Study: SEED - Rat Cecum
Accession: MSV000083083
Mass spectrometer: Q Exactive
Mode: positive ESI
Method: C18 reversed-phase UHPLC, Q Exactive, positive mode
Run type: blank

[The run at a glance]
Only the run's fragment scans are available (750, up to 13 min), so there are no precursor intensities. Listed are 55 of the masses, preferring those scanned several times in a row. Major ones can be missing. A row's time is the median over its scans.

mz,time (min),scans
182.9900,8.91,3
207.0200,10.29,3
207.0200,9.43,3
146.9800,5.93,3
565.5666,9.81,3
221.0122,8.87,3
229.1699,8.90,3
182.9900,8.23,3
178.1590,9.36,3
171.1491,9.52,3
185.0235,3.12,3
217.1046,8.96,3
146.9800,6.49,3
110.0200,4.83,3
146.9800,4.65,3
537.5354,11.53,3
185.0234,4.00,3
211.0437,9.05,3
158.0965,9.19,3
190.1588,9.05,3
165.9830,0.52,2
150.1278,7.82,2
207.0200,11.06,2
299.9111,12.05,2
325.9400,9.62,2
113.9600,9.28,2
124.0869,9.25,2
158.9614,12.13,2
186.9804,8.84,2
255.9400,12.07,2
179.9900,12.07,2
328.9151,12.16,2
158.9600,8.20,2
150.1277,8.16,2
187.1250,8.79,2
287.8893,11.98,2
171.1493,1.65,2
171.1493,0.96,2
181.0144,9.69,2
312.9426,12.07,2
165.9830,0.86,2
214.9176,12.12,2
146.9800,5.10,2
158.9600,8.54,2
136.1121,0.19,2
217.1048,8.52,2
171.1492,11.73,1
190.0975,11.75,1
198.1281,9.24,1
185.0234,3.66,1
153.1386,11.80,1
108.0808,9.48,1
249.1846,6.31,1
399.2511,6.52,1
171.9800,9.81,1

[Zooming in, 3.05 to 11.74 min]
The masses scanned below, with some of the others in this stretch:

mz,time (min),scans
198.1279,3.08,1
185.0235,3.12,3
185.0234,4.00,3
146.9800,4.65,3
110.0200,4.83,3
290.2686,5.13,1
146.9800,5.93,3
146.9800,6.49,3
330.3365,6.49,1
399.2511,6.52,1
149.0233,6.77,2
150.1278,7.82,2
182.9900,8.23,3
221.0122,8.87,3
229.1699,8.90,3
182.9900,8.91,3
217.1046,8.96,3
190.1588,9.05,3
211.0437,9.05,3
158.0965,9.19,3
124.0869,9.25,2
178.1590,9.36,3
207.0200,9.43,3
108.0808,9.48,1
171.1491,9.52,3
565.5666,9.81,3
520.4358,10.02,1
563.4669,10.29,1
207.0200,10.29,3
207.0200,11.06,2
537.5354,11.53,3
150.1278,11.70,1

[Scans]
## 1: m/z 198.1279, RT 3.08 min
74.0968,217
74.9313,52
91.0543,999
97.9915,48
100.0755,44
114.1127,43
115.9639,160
Ion formula C14H16N+; adduct and structure open. Confidence 1.00. Class: Benzene and substituted derivatives.
Peak assignments: 91.0543 C7H7+ (C7H9N lost)

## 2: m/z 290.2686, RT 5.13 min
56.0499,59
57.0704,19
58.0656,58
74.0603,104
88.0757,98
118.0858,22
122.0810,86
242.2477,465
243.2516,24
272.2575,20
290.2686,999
Ion formula C16H36NO3+; adduct and structure open. Confidence 0.99. Class: Organonitrogen compounds.
Peak assignments: 56.0499 C3H6N+; 57.0704 C4H9+; 58.0656 C3H8N+; 74.0603 C3H8NO+; 88.0757 C4H10NO+; 118.0858 C5H12NO2+ (C11H24O lost); 122.0810 C4H12NO3+ (C12H24 lost); 242.2477 C15H32NO+ (CH4O2 lost); 272.2575 C16H34NO2+ (H2O lost); 290.2686 C16H36NO3+ (precursor)

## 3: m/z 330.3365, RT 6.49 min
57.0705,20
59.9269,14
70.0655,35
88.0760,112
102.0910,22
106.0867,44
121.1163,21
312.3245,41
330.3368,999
Ion formula C20H44NO2+; adduct and structure open. Confidence 1.00.
Peak assignments: 57.0705 C4H9+; 330.3368 C20H44NO2+ (precursor)

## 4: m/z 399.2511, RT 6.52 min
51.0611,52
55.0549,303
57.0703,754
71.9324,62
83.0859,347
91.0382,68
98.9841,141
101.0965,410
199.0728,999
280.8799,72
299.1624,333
[M+H]+ of C18H39O7P: Tri(butoxyethyl)phosphate, CCCCOCCOP(=O)(OCCOCCCC)OCCOCCCC. Confidence 0.96. Class: Organic phosphoric acids and derivatives.
Peak assignments: 55.0549 C4H7+; 57.0703 C4H9+ (*CCCC); 83.0859 C6H11+; 91.0382 C3H7O3+; 98.9841 H4O4P+; 101.0965 C6H13O+ (*CCOCCCC); 199.0728 C6H16O5P+; 299.1624 C12H28O6P+ (*OP(=O)(OCCOCCCC)OCCOCCCC)
Candidates for C18H39O7P [M+H]+, with the chance of each: Tri(butoxyethyl)phosphate, CCCCOCCOP(=O)(OCCOCCCC)OCCOCCCC (0.96); not listed (0.04)

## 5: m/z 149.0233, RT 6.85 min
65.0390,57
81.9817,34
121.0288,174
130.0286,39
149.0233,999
Ion formula C8H5O3+; adduct and structure open. Confidence 1.00.
Peak assignments: 65.0390 C5H5+ (C3O3 lost); 121.0288 C7H5O2+ (CO lost); 149.0233 C8H5O3+ (precursor)

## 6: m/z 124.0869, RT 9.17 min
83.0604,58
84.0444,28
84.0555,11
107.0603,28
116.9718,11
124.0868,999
Ion formula C6H10N3+; adduct and structure open. Confidence 1.00. Class: Diazines.
Peak assignments: 83.0604 C4H7N2+ (C2H3N lost); 84.0555 C3H6N3+ (C3H4 lost); 107.0603 C6H7N2+ (NH3 lost); 124.0868 C6H10N3+ (precursor)

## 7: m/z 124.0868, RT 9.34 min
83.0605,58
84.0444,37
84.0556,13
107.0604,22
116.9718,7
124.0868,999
Ion formula C6H10N3+; adduct and structure open. Confidence 1.00. Class: Diazines.
Peak assignments: 83.0605 C4H7N2+ (C2H3N lost); 84.0556 C3H6N3+ (C3H4 lost); 107.0604 C6H7N2+ (NH3 lost); 124.0868 C6H10N3+ (precursor)

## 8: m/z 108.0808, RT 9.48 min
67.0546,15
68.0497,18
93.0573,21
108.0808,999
Ion formula C7H10N+; adduct and structure open. Confidence 1.00. Class: Pyridines and derivatives.
Peak assignments: 67.0546 C5H7+ (C2H3N lost); 68.0497 C4H6N+ (C3H4 lost); 93.0573 C6H7N+•; 108.0808 C7H10N+ (precursor)

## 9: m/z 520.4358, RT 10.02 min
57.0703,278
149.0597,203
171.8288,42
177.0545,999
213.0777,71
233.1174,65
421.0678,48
Likely formula C32H54O4 ([M+NH4]+, ion C32H58NO4+). Confidence 0.99.
Peak assignments: 57.0703 C4H9+; 149.0597 C9H9O2+; 177.0545 C10H9O3+; 233.1174 C14H17O3+

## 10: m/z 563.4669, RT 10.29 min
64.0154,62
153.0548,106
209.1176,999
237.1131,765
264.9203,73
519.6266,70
Likely formula C35H62O5 ([M+H]+, ion C35H63O5+). Confidence 0.94.
Peak assignments: 153.0548 C8H9O3+; 209.1176 C12H17O3+; 237.1131 C13H17O4+

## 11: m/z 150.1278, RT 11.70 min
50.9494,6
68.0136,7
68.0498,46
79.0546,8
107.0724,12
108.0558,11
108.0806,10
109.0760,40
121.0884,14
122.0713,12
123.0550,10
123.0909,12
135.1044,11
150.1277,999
Ion formula C10H16N+; adduct and structure open. Confidence 0.98.
Peak assignments: 68.0498 C4H6N+ (C6H10 lost); 79.0546 C6H7+ (C4H9N lost); 107.0724 C7H9N+•; 108.0806 C7H10N+ (C3H6 lost); 121.0884 C8H11N+•; 135.1044 C9H13N+•; 150.1277 C10H16N+ (precursor)

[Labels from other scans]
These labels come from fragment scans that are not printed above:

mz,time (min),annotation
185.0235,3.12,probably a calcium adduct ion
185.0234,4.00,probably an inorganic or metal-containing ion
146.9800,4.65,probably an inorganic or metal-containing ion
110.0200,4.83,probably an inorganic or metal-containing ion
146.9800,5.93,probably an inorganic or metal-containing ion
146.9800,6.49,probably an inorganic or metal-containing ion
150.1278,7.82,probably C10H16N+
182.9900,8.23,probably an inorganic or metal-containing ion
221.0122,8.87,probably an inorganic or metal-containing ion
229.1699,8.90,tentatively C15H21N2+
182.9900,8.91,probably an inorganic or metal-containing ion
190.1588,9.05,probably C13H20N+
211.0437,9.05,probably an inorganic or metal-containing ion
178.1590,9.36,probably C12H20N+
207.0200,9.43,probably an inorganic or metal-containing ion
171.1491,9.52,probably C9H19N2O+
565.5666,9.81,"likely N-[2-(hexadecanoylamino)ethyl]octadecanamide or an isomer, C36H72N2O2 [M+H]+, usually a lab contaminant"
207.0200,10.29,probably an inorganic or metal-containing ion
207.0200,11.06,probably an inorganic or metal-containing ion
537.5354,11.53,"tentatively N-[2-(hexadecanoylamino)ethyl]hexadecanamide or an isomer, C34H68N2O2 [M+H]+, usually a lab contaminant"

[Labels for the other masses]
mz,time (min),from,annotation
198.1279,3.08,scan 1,C14H16N+
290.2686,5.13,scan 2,C16H36NO3+
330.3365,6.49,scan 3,C20H44NO2+
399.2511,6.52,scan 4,"Tri(butoxyethyl)phosphate, C18H39O7P [M+H]+, usually a lab contaminant"
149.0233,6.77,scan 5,C8H5O3+
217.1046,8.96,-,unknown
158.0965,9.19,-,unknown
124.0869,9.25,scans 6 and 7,C6H10N3+
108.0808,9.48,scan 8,C7H10N+
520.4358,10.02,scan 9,probably C32H54O4 [M+NH4]+
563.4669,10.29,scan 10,probably C35H62O5 [M+H]+
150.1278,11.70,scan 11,C10H16N+